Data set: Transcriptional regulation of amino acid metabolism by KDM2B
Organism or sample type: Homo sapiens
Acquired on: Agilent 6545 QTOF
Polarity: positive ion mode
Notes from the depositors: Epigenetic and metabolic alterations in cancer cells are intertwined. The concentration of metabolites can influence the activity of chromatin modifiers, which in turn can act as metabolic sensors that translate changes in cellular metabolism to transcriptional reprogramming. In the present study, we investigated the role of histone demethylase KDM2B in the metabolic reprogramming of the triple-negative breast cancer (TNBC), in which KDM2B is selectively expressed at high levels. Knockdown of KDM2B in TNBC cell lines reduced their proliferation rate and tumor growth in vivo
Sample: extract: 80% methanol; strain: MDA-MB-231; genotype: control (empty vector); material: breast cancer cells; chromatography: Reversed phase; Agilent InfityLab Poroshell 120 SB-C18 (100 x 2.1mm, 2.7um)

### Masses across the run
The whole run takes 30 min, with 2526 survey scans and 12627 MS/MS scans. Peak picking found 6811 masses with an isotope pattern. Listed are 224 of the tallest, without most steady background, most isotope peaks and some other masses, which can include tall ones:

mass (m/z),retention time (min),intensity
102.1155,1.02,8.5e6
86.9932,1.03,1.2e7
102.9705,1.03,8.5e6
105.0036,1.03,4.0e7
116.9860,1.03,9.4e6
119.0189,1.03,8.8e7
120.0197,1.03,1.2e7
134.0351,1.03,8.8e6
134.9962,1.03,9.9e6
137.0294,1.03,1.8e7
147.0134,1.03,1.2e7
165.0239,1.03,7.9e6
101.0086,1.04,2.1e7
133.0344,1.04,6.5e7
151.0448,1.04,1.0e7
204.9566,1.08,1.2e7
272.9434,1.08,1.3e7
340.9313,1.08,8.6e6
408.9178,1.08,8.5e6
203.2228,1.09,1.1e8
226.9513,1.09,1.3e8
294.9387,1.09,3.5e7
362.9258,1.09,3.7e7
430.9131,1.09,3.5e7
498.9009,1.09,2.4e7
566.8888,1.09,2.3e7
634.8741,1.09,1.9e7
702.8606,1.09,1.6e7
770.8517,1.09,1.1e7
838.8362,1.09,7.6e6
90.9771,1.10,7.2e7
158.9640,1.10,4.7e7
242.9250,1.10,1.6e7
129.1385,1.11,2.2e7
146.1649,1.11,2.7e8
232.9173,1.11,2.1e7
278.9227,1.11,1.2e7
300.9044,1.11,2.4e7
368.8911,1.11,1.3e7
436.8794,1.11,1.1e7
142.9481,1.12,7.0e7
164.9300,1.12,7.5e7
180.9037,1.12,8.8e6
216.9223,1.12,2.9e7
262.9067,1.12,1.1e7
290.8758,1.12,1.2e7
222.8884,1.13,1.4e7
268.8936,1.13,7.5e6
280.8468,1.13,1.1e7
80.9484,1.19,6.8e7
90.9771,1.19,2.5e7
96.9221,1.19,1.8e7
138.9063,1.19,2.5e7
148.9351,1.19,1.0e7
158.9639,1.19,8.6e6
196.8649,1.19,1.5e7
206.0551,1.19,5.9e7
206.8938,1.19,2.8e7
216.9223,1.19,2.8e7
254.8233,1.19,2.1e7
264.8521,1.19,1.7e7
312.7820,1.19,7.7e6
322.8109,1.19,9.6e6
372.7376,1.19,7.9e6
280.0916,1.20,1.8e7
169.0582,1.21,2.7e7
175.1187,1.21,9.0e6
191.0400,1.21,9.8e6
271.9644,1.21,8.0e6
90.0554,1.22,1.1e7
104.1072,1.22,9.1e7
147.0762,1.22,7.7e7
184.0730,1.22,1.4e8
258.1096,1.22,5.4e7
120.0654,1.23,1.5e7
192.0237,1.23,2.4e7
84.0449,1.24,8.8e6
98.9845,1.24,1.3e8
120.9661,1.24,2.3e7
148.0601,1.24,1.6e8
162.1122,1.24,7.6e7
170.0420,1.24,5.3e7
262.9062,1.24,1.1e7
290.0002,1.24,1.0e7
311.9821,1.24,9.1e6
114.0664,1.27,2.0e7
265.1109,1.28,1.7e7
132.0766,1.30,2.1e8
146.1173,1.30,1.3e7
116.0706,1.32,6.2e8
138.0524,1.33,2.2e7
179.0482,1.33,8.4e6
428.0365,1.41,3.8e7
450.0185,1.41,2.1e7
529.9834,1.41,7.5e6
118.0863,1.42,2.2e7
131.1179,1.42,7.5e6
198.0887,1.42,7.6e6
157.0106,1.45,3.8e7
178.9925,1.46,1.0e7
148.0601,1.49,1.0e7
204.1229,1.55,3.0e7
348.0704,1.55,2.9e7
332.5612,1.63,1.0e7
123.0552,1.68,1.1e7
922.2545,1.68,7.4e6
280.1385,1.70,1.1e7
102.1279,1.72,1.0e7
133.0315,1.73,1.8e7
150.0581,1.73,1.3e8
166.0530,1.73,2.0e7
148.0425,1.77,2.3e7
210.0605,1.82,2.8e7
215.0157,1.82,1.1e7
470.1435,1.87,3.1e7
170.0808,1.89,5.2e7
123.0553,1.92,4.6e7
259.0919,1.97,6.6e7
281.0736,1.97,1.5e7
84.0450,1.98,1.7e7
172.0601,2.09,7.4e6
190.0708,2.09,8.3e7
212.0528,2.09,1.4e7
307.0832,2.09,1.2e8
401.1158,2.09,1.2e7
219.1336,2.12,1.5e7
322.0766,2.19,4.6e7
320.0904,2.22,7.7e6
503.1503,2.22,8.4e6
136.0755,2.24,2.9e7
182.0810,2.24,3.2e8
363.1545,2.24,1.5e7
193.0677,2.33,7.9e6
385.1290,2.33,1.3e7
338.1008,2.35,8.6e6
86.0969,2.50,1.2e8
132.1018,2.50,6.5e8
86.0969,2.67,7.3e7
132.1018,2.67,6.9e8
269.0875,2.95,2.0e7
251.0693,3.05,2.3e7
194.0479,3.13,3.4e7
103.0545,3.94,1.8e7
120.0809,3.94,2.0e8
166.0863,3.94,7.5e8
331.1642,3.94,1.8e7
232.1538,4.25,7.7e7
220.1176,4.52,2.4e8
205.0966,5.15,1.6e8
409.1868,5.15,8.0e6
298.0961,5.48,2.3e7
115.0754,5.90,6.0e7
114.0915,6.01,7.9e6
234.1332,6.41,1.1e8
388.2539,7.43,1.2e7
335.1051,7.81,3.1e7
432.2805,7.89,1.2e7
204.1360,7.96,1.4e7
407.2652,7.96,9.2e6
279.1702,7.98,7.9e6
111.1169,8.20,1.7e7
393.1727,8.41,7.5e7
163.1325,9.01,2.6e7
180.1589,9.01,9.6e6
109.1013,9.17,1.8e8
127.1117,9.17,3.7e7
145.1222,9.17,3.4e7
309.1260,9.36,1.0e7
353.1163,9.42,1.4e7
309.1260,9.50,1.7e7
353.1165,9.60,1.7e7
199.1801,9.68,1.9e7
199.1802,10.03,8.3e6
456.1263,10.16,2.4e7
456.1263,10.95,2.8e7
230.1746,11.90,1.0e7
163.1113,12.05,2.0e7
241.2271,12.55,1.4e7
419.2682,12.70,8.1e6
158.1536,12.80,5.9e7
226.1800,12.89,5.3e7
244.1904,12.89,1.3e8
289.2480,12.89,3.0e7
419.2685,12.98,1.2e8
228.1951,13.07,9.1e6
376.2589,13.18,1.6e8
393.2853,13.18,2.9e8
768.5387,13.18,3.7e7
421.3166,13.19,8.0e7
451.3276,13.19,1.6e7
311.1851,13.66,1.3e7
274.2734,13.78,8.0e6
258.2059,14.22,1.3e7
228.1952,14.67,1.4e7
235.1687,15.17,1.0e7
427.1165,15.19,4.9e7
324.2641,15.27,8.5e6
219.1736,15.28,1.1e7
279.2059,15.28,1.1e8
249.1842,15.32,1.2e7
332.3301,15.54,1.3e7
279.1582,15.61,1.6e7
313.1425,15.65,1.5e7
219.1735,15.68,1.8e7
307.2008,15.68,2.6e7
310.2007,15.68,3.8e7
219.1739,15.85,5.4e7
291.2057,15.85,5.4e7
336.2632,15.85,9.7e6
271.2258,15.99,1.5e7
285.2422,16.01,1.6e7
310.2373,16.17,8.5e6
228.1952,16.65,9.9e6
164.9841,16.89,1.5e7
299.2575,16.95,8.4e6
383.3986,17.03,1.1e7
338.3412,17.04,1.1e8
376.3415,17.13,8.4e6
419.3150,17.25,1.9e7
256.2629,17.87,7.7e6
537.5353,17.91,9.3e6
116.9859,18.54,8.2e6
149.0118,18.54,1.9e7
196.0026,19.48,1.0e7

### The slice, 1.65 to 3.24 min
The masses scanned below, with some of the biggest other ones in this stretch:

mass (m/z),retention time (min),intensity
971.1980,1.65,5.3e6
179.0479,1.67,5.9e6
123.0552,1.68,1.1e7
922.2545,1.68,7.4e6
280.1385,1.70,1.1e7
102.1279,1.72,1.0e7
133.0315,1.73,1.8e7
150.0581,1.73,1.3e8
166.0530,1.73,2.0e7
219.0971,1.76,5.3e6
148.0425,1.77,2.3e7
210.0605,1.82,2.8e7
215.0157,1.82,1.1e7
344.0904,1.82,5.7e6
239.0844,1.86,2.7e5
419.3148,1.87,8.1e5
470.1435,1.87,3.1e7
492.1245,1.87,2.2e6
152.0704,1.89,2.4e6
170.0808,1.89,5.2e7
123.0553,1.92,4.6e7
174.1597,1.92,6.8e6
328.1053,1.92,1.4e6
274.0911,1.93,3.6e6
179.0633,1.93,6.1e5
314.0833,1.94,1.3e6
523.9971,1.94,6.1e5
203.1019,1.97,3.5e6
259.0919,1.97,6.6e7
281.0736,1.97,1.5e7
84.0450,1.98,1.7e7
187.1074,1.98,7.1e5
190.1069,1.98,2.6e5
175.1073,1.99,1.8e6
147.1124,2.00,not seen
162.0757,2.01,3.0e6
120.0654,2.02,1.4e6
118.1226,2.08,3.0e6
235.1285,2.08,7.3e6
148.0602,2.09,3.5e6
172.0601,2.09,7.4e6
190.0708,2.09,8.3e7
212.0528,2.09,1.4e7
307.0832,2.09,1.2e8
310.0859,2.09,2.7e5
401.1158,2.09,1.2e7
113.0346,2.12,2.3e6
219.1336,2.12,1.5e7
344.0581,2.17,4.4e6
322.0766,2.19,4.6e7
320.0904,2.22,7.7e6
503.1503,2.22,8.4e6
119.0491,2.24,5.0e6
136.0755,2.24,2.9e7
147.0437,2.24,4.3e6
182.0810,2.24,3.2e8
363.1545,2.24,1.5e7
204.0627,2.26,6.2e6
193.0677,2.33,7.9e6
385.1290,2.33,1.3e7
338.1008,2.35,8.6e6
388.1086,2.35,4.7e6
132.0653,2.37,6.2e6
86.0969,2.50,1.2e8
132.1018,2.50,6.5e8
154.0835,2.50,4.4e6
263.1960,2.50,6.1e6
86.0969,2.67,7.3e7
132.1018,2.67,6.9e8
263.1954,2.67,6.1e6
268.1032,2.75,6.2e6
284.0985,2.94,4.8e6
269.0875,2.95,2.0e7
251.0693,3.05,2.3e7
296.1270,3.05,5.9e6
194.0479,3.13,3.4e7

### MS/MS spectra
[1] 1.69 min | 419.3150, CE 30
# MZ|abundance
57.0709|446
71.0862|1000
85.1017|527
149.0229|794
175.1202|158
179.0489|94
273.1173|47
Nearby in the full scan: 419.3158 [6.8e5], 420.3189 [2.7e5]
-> Ion C26H43O4+, likely [M+H]+ of C26H42O4; structure open. The call may need more than this one scan.
Peak formulas, by exact mass:
  149.0229 C8H5O3+
  85.1017 C6H13+
  71.0862 C5H11+
  57.0709 C4H9+

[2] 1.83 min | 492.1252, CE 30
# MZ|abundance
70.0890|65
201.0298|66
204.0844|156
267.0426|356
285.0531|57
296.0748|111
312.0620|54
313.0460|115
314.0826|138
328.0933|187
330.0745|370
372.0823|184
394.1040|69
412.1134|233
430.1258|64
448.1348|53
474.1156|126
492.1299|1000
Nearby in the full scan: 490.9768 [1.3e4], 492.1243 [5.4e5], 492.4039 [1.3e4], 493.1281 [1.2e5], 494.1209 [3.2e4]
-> Ion C16H27N3NaO11S+, likely [M+Na]+ of C16H27N3O11S; structure open. Class: Carboxylic acids and derivatives.
Structure candidates for C16H27N3O11S [M+Na]+, most likely first:
  O=C(O)CNC(=O)C(CS)NC(=O)CCC(NC1OC(CO)C(O)C(O)C1O)C(=O)O (15%)
  O=C(O)CNC(=O)C(CS)NC(=O)CCC(NCC1(O)OCC(O)C(O)C1O)C(=O)O (3%)
  other (82%)
Peak formulas, by exact mass:
  492.1299 C16H27N3NaO11S+ precursor
  474.1156 C16H25N3NaO10S+
  430.1258 C15H25N3NaO8S+
  330.0745 C10H17N3NaO6S+
  296.0748 C11H15NNaO7+
  285.0531 C9H14N2NaO5S+
  267.0426 C9H12N2NaO4S+

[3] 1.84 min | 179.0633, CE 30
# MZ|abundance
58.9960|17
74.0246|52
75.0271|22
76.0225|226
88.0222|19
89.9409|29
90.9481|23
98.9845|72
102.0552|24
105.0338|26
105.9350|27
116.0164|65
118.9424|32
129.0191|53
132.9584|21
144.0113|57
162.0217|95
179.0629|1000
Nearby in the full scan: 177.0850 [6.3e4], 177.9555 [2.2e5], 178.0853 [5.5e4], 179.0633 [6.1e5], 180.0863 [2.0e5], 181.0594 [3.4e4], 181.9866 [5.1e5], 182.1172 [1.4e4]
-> Likely inorganic or metal-containing ion. A better scan would help confirm this.

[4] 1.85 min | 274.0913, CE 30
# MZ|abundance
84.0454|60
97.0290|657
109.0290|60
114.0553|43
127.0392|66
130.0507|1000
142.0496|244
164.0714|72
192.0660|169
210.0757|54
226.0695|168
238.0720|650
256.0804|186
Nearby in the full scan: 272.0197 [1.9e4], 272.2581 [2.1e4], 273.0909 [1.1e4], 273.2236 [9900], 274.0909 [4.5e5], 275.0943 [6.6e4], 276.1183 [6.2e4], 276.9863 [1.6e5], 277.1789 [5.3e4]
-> The ion is C11H16NO7+.
Structure candidates for C11H17NO8 [M+H-H2O]+, most likely first:
  N-Fructosyl pyroglutamate, O=C(O)C1CCC(=O)N1CC1(O)OC(CO)C(O)C1O (12%)
  O=C(O)C1CCC(=O)N1CC1(O)OCC(O)C(O)C1O (7%)
  O=C(CN1C(=O)CCC1C(=O)O)C(O)C(O)C(O)CO (4%)
  other (77%)
Peak formulas, by exact mass:
  238.0720 C11H12NO5+
  192.0660 C10H10NO3+
  164.0714 C9H10NO2+
  142.0496 C6H8NO3+
  130.0507 C5H8NO3+
  127.0392 C6H7O3+
  114.0553 C5H8NO2+
  109.0290 C6H5O2+
  97.0290 C5H5O2+
  84.0454 C4H6NO+

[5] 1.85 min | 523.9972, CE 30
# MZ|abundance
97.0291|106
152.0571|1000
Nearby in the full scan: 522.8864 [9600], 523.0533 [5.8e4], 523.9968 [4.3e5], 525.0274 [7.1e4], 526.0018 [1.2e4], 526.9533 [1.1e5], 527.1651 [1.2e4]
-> [M+H]+ of C10H16N5O14P3; probably Guanosine triphosphate, Nc1nc2c(ncn2C2OC(COP(=O)(O)OP(=O)(O)OP(=O)(O)O)C(O)C2O)c(=O)[nH]1 or a near isomer. Class: Purine nucleotides.
Structure candidates for C10H16N5O14P3 [M+H]+, most likely first:
  Guanosine triphosphate, Nc1nc2c(ncn2C2OC(COP(=O)(O)OP(=O)(O)OP(=O)(O)O)C(O)C2O)c(=O)[nH]1 (34%)
  8-hydroxy-ATP, Nc1ncnc2c1nc(O)n2C1OC(COP(=O)(O)OP(=O)(O)OP(=O)(O)O)C(O)C1O (7%)
  Nc1ncnc2c1N1OC1N2C1OC(COP(=O)(O)OP(=O)(O)OP(=O)(O)O)C(O)C1O (6%)
  N=c1nc(O)c2ncn(C3OC(COP(=O)(O)OP(=O)(O)O)C(OP(=O)(O)O)C3O)c2[nH]1 (4%)
  other (49%)
Peak formulas, by exact mass:
  152.0571 C5H6N5O+
  97.0291 C5H5O2+

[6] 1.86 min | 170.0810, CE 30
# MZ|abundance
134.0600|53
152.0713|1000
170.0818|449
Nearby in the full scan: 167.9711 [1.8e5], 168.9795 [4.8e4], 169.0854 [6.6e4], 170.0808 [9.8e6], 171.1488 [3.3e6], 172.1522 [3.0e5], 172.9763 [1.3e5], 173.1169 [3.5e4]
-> Likely pyridoxine, Cc1ncc(CO)c(CO)c1O (C8H11NO3, [M+H]+).
Structure candidates for C8H11NO3 [M+H]+, most likely first:
  pyridoxine, Cc1ncc(CO)c(CO)c1O (79%)
  other (21%)
Peak formulas, by exact mass:
  170.0818 C8H12NO3+ precursor
  152.0713 C8H10NO2+
  134.0600 C8H8NO+

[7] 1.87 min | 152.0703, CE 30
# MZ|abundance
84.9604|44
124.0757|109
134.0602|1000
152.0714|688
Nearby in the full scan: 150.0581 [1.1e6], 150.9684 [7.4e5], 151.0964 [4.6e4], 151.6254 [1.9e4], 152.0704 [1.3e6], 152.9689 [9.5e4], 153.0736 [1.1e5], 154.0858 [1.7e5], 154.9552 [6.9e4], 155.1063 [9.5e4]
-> Appears at about the same time as scan 6, and together they fit one molecule, C8H11NO3, as [M+H]+ there and [M+H-H2O]+ here. That would make the ion C8H10NO2+.
Peak formulas, by exact mass:
  152.0714 C8H10NO2+ precursor
  134.0602 C8H8NO+
  124.0757 C7H10NO+

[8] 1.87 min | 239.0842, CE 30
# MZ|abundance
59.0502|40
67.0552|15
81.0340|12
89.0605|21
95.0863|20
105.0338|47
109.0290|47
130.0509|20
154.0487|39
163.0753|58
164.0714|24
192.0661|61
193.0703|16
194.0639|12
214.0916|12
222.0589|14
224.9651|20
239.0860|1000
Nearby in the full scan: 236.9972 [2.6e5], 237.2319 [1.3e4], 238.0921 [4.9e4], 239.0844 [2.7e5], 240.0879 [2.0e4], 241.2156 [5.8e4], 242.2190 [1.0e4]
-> Losses from the precursor: NH3 to 222.0589, CH3NO to 194.0639. Small ions: 109.0290 C6H5O2+, 95.0863 C7H11+, 81.0340 C5H5O+.

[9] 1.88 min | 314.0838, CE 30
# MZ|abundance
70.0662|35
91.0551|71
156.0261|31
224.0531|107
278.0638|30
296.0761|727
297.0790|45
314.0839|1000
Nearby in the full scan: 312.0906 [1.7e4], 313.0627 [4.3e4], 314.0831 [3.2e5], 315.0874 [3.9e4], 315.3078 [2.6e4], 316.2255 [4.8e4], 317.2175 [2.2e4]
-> Tentatively N-Fructosyl pyroglutamate, O=C(O)C1CCC(=O)N1CC1(O)OC(CO)C(O)C1O or a related isomer (C11H17NO8, [M+Na]+).
Structure candidates for C11H17NO8 [M+Na]+, most likely first:
  N-Fructosyl pyroglutamate, O=C(O)C1CCC(=O)N1CC1(O)OC(CO)C(O)C1O (18%)
  O=C(O)C1CCC(=O)N1CC1(O)OCC(O)C(O)C1O (9%)
  other (73%)
Peak formulas, by exact mass:
  314.0839 C11H17NNaO8+ precursor
  296.0761 C11H15NNaO7+
  224.0531 C8H11NNaO5+
  91.0551 C7H7+
  70.0662 C4H8N+

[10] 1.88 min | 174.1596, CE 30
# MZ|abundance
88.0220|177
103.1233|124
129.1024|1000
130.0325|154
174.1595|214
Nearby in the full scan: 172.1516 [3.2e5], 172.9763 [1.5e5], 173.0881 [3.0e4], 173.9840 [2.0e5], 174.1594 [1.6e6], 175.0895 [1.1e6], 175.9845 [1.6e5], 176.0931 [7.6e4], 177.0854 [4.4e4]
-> Ion formula probably C8H20N3O+. The call may need more than this one scan.
Structure candidates for C8H19N3O [M+H]+, most likely first:
  1-[3-(dimethylamino)propyl]-3-ethylurea, CCNC(=O)NCCCN(C)C (14%)
  other (86%)
Peak formulas, by exact mass:
  174.1595 C8H20N3O+ precursor
  129.1024 C6H13N2O+
  103.1233 C5H15N2+

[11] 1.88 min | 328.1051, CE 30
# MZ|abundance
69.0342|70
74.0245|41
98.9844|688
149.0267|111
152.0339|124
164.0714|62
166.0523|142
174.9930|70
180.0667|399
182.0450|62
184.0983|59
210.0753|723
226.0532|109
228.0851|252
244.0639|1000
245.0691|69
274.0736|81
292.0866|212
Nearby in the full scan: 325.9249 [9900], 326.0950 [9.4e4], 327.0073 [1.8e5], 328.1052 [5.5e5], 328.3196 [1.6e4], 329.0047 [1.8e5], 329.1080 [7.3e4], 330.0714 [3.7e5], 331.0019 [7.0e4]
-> Ion C11H22NO8S+, likely [M+H]+ of C11H21NO8S; structure open. Class: Carboxylic acids and derivatives.
Structure candidates for C11H21NO8S [M+H]+, most likely first:
  CS(=O)CCC(NCC(=O)C(O)C(O)C(O)CO)C(=O)O (in silico) (13%)
  other (87%)
Peak formulas, by exact mass:
  292.0866 C11H18NO6S+
  244.0639 C10H14NO4S+
  226.0532 C10H12NO3S+
  184.0983 C9H14NO3+
  182.0450 C8H8NO4+
  180.0667 C9H10NO3+
  164.0714 C9H10NO2+
  152.0339 C7H6NO3+
  149.0267 C5H9O3S+
  74.0245 C2H4NO2+
  69.0342 C4H5O+

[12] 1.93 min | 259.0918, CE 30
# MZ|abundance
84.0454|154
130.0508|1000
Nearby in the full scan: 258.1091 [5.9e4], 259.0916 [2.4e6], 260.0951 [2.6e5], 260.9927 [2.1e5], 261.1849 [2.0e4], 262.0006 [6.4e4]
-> The ion is C10H15N2O6+. Class: Carboxylic acids and derivatives.
Peak formulas, by exact mass:
  130.0508 C5H8NO3+
  84.0454 C4H6NO+

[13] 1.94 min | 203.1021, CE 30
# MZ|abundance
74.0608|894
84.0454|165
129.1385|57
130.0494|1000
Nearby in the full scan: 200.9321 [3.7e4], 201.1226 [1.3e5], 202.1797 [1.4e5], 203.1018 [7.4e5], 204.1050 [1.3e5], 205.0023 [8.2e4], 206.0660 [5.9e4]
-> The ion is C8H15N2O4+. Another ion of the same compound would help confirm this.
Peak formulas, by exact mass:
  130.0494 C5H8NO3+
  84.0454 C4H6NO+
  74.0608 C3H8NO+

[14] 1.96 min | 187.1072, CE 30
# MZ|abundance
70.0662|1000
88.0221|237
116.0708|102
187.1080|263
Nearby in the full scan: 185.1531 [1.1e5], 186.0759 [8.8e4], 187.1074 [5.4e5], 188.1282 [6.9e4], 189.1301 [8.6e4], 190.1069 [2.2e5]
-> The ion is C8H15N2O3+. Another ion of the same compound would help confirm this.
Peak formulas, by exact mass:
  187.1080 C8H15N2O3+ precursor
  116.0708 C5H10NO2+
  70.0662 C4H8N+

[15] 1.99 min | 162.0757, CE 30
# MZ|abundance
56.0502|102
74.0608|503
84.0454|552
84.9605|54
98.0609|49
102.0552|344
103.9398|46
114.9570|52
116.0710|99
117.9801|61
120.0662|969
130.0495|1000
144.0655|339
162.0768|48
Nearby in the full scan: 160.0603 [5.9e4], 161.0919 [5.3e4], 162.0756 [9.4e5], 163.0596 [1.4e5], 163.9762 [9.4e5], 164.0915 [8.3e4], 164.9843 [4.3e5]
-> Ion C6H12NO4+, likely [M+H]+ of C6H11NO4; structure open. Class: Carboxylic acids and derivatives.
Structure candidates for C6H11NO4 [M+H]+, most likely first:
  N-acetyl-threonine, CC(=O)NC(C(=O)O)C(C)O (33%)
  other (67%)
Peak formulas, by exact mass:
  162.0768 C6H12NO4+ precursor
  144.0655 C6H10NO3+
  130.0495 C5H8NO3+
  120.0662 C4H10NO3+
  116.0710 C5H10NO2+
  102.0552 C4H8NO2+
  98.0609 C5H8NO+
  84.0454 C4H6NO+
  74.0608 C3H8NO+
  56.0502 C3H6N+

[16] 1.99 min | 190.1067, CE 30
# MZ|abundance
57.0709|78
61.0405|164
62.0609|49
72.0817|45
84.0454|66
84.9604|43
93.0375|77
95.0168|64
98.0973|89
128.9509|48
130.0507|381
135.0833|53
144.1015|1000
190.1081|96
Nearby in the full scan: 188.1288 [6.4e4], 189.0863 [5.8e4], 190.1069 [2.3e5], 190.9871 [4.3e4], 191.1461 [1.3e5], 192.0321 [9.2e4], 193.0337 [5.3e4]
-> The ion is C8H16NO4+. Class: Carboxylic acids and derivatives.
Peak formulas, by exact mass:
  190.1081 C8H16NO4+ precursor
  144.1015 C7H14NO2+
  130.0507 C5H8NO3+
  98.0973 C6H12N+
  84.0454 C4H6NO+
  72.0817 C4H10N+
  62.0609 C2H8NO+
  57.0709 C4H9+

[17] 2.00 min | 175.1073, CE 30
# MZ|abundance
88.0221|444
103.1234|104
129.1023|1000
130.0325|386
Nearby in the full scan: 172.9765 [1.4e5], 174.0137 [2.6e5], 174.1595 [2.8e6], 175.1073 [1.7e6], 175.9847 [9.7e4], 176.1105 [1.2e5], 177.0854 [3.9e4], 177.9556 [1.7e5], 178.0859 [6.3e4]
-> The ion is C7H15N2O3+. Class: Carboxylic acids and derivatives.
Structure candidates for C7H14N2O3 [M+H]+, most likely first:
  Gly-Val, CC(C)C(NC(=O)CN)C(=O)O (7%)
  2-[(4-amino-4-oxobutan-2-yl)amino]propanoic acid, CC(CC(N)=O)NC(C)C(=O)O (4%)
  other (89%)
Peak formulas, by exact mass:
  129.1023 C6H13N2O+
  103.1234 C5H15N2+

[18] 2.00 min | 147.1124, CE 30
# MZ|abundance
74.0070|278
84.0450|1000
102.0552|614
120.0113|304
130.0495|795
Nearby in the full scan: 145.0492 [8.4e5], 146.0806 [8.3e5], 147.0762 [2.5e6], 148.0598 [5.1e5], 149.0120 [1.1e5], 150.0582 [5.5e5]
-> The ion is C6H15N2O2+.
Peak formulas, by exact mass:
  102.0552 C4H8NO2+
  84.0450 C4H6NO+

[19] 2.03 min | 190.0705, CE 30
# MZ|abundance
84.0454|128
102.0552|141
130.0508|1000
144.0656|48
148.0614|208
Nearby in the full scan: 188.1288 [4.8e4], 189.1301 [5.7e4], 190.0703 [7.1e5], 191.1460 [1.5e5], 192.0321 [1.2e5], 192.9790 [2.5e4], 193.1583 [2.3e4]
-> N-acetyl-dl-glutamic acid, C7H11NO5, [M+H]+, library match (level 2). SMILES CC(=O)NC(CCC(=O)O)C(=O)O Isomers are not excluded. (Carboxylic acids and derivatives).
Peak formulas, by exact mass:
  148.0614 C5H10NO4+
  144.0656 C6H10NO3+
  130.0508 C5H8NO3+ (*CC(NC(C)=O)C(=O)O)
  102.0552 C4H8NO2+
  84.0454 C4H6NO+

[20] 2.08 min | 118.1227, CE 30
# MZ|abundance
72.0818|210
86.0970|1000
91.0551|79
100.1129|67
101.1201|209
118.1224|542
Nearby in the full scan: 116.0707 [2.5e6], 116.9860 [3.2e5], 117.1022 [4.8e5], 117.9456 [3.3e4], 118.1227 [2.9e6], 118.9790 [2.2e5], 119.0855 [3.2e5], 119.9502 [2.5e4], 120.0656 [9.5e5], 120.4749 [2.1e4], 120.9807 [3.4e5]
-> The ion is C6H16NO+.
Structure candidates for C6H15NO [M+H]+, most likely first:
  N,N-diethylethanamine oxide, CC[N+]([O-])(CC)CC (34%)
  other (66%)
Peak formulas, by exact mass:
  118.1224 C6H16NO+ precursor
  100.1129 C6H14N+
  86.0970 C5H12N+
  72.0818 C4H10N+

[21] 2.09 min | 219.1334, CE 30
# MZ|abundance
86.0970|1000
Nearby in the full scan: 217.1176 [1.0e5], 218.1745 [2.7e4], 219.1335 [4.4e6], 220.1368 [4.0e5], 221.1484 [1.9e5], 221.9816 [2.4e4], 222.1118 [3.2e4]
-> Ion C9H19N2O4+, likely [M+H]+ of C9H18N2O4; structure open. Class: Carboxylic acids and derivatives.
Structure candidates for C9H18N2O4 [M+H]+, most likely first:
  isoleucylserine, CCC(C)C(N)C(=O)NC(CO)C(=O)O (17%)
  other (83%)
Peak formulas, by exact mass:
  86.0970 C5H12N+

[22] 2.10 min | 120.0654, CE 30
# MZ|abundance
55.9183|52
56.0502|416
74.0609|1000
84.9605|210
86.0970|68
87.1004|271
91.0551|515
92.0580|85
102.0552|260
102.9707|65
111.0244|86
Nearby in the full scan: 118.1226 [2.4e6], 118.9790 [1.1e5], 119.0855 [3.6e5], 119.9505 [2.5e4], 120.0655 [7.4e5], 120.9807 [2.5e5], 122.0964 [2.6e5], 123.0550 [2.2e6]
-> Likely threonine, CC(O)C(N)C(=O)O (C4H9NO3, [M+H]+). Class: Carboxylic acids and derivatives.
Structure candidates for C4H9NO3 [M+H]+, most likely first:
  threonine, CC(O)C(N)C(=O)O (78%)
  Homoserine, NC(CCO)C(=O)O (4%)
  other (18%)
Peak formulas, by exact mass:
  102.0552 C4H8NO2+
  74.0609 C3H8NO+
  56.0502 C3H6N+

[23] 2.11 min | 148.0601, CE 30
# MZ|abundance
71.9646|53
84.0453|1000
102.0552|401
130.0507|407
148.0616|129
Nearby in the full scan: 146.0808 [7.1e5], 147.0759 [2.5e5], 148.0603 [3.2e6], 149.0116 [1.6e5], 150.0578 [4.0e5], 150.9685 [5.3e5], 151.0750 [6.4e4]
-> The ion is C5H10NO4+. Class: Carboxylic acids and derivatives. Possibly formed in the source.
Peak formulas, by exact mass:
  148.0616 C5H10NO4+ precursor
  130.0507 C5H8NO3+
  102.0552 C4H8NO2+
  84.0453 C4H6NO+

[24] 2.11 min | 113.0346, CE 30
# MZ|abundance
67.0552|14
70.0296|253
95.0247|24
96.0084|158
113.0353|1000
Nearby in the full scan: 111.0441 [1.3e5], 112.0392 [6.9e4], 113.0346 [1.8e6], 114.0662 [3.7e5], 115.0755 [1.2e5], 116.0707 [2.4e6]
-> The ion is C4H5N2O2+. Class: Diazines.
Peak formulas, by exact mass:
  113.0353 C4H5N2O2+ precursor
  96.0084 C4H2NO2+
  95.0247 C4H3N2O+
  70.0296 C3H4NO+

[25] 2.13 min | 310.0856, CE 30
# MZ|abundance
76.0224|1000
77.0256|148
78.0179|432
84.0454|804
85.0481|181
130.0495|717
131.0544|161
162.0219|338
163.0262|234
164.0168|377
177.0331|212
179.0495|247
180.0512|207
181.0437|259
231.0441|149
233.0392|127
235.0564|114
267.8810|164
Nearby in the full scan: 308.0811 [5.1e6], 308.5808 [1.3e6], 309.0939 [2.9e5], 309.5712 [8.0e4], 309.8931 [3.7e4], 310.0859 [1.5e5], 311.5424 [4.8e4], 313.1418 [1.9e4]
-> Losses from the precursor: C5H7NO3 to 181.0437.

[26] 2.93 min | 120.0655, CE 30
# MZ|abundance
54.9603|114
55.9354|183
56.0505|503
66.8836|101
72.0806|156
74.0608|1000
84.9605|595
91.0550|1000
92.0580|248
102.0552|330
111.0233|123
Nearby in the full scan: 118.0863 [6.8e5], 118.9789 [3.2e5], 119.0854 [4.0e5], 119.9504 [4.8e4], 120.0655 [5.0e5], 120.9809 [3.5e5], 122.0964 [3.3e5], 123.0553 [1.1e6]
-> Likely threonine, CC(O)C(N)C(=O)O (C4H9NO3, [M+H]+).

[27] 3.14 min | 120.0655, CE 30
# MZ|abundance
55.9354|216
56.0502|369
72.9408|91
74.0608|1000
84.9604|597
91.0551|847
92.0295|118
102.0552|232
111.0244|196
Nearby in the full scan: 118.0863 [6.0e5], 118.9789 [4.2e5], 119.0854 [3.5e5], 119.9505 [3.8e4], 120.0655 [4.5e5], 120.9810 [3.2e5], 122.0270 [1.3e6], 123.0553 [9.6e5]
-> Likely threonine, CC(O)C(N)C(=O)O (C4H9NO3, [M+H]+).

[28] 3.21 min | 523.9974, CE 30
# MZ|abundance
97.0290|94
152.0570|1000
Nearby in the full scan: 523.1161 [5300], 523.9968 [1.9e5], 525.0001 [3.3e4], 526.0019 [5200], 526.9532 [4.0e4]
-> [M+H]+ of C10H16N5O14P3; probably Guanosine triphosphate, Nc1nc2c(ncn2C2OC(COP(=O)(O)OP(=O)(O)OP(=O)(O)O)C(O)C2O)c(=O)[nH]1 or a near isomer.
Structure candidates for C10H16N5O14P3 [M+H]+, most likely first:
  Guanosine triphosphate, Nc1nc2c(ncn2C2OC(COP(=O)(O)OP(=O)(O)OP(=O)(O)O)C(O)C2O)c(=O)[nH]1 (34%)
  8-hydroxy-ATP, Nc1ncnc2c1nc(O)n2C1OC(COP(=O)(O)OP(=O)(O)OP(=O)(O)O)C(O)C1O (7%)
  Nc1ncnc2c1N1OC1N2C1OC(COP(=O)(O)OP(=O)(O)OP(=O)(O)O)C(O)C1O (6%)
  N=c1nc(O)c2ncn(C3OC(COP(=O)(O)OP(=O)(O)O)C(OP(=O)(O)O)C3O)c2[nH]1 (4%)
  other (49%)
Peak formulas, by exact mass:
  152.0570 C5H6N5O+
  97.0290 C5H5O2+

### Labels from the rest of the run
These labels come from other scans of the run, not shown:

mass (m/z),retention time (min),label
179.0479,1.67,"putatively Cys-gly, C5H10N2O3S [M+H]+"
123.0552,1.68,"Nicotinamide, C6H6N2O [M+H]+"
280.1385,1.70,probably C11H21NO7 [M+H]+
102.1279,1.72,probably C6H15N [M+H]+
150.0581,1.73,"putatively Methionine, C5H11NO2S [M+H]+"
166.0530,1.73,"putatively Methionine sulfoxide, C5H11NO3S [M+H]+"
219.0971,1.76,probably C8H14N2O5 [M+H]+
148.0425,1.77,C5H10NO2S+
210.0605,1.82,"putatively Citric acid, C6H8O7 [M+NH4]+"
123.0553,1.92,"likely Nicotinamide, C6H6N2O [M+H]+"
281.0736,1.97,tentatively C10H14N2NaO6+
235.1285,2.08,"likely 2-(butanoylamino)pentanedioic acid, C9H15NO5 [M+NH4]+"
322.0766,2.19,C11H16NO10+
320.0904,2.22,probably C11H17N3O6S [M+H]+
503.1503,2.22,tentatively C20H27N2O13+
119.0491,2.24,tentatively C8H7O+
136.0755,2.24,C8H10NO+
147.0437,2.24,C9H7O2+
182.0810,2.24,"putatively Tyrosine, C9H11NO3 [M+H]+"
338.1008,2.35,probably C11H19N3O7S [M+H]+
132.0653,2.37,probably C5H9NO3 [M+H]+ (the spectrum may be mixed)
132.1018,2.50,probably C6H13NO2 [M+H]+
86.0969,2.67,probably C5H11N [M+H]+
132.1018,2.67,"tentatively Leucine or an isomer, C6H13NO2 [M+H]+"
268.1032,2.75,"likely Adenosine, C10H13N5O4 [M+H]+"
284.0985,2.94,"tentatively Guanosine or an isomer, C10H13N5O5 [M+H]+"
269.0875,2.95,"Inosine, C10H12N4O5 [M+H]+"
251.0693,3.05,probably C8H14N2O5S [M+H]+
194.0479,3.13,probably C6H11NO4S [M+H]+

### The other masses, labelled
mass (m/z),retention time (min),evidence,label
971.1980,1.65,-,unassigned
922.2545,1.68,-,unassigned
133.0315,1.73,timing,probably [M+H-NH3]+ of the molecule that gives 150.0581 (putatively Methionine)
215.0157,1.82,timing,probably [M+Na]+ of the molecule that gives 210.0605 (putatively Citric acid)
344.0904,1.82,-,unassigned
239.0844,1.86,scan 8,unassigned
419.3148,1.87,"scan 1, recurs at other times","probably C26H42O4 [M+H]+ (perhaps background, or a peak's tail)"
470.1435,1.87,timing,probably [M+H]+ of the molecule that gives 492.1245 (C16H27N3O11S)
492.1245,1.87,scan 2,probably C16H27N3O11S [M+Na]+
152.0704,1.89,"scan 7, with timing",probably [M+H-H2O]+ of the molecule that gives 170.0808 (likely pyridoxine)
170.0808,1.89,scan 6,"likely pyridoxine, C8H11NO3 [M+H]+"
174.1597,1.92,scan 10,tentatively C8H20N3O+
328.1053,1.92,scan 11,probably C11H21NO8S [M+H]+
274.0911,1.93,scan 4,C11H16NO7+
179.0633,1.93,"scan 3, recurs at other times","probably an inorganic or metal-containing ion (perhaps background, or a peak's tail)"
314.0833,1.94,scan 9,"tentatively N-Fructosyl pyroglutamate or an isomer, C11H17NO8 [M+Na]+"
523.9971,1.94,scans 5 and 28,"likely Guanosine triphosphate or an isomer, C10H16N5O14P3 [M+H]+"
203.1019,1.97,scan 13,probably C8H15N2O4+
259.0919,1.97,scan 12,C10H15N2O6+
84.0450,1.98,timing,probably an in-source fragment of the molecule that gives 259.0919 (C10H15N2O6+)
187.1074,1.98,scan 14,probably C8H15N2O3+
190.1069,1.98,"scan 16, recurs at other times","C8H16NO4+ (perhaps background, or a peak's tail)"
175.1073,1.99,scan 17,C7H15N2O3+
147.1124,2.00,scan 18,"C6H15N2O2+ (not in the survey scan, so doubtful)"
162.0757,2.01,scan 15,probably C6H11NO4 [M+H]+
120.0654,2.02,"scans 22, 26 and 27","likely threonine, C4H9NO3 [M+H]+"
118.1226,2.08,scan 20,C6H16NO+
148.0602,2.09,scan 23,C5H10NO4+
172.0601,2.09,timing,probably [M+H-H2O]+ of the molecule that gives 190.0708 (putatively N-acetyl-dl-glutamic acid)
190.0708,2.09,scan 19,"putatively N-acetyl-dl-glutamic acid, C7H11NO5 [M+H]+"
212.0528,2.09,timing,probably [M+Na]+ of the molecule that gives 190.0708 (putatively N-acetyl-dl-glutamic acid)
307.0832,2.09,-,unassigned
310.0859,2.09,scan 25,unassigned
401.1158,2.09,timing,probably [2M+Na]+ of the molecule that gives 190.0708 (putatively N-acetyl-dl-glutamic acid)
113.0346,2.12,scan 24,C4H5N2O2+
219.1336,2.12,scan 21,probably C9H18N2O4 [M+H]+
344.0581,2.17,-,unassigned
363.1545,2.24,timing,probably [2M+H]+ of the molecule that gives 182.0810 (putatively Tyrosine)
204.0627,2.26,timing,probably [M+Na]+ of the molecule that gives 182.0810 (putatively Tyrosine)
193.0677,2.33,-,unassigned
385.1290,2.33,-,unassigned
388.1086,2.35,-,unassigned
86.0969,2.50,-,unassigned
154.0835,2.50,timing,probably [M+Na]+ of the molecule that gives 132.1018 (C6H13NO2)
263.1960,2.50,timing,probably [2M+H]+ of the molecule that gives 132.1018 (C6H13NO2)
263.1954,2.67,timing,probably [2M+H]+ of the molecule that gives 132.1018 (tentatively Leucine or an isomer)
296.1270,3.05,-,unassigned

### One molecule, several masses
- At 1.73 min, 2 masses probably come from one molecule, putatively Methionine (C5H11NO2S): 150.0581 [M+H]+ and 133.0315 [M+H-NH3]+.
- At 1.82 min, 2 masses probably come from one molecule, putatively Citric acid (C6H8O7): 210.0605 [M+NH4]+ and 215.0157 [M+Na]+.
- At 1.87 min, 2 masses probably come from one molecule, C16H27N3O11S: 492.1245 [M+Na]+ and 470.1435 [M+H]+.
- At 1.89 min, 2 masses probably come from one molecule, likely pyridoxine (C8H11NO3): 170.0808 [M+H]+ and 152.0704 [M+H-H2O]+.
- At 2.09 min, 4 masses probably come from one molecule, putatively N-acetyl-dl-glutamic acid (C7H11NO5): 190.0708 [M+H]+, 212.0528 [M+Na]+, 172.0601 [M+H-H2O]+ and 401.1158 [2M+Na]+.
- At 2.24 min, 3 masses probably come from one molecule, putatively Tyrosine (C9H11NO3): 182.0810 [M+H]+, 204.0627 [M+Na]+ and 363.1545 [2M+H]+.
- At 2.50 min, 3 masses probably come from one molecule, C6H13NO2: 132.1018 [M+H]+, 154.0835 [M+Na]+ and 263.1960 [2M+H]+.
- At 2.67 min, 2 masses probably come from one molecule, tentatively Leucine or an isomer (C6H13NO2): 132.1018 [M+H]+ and 263.1954 [2M+H]+.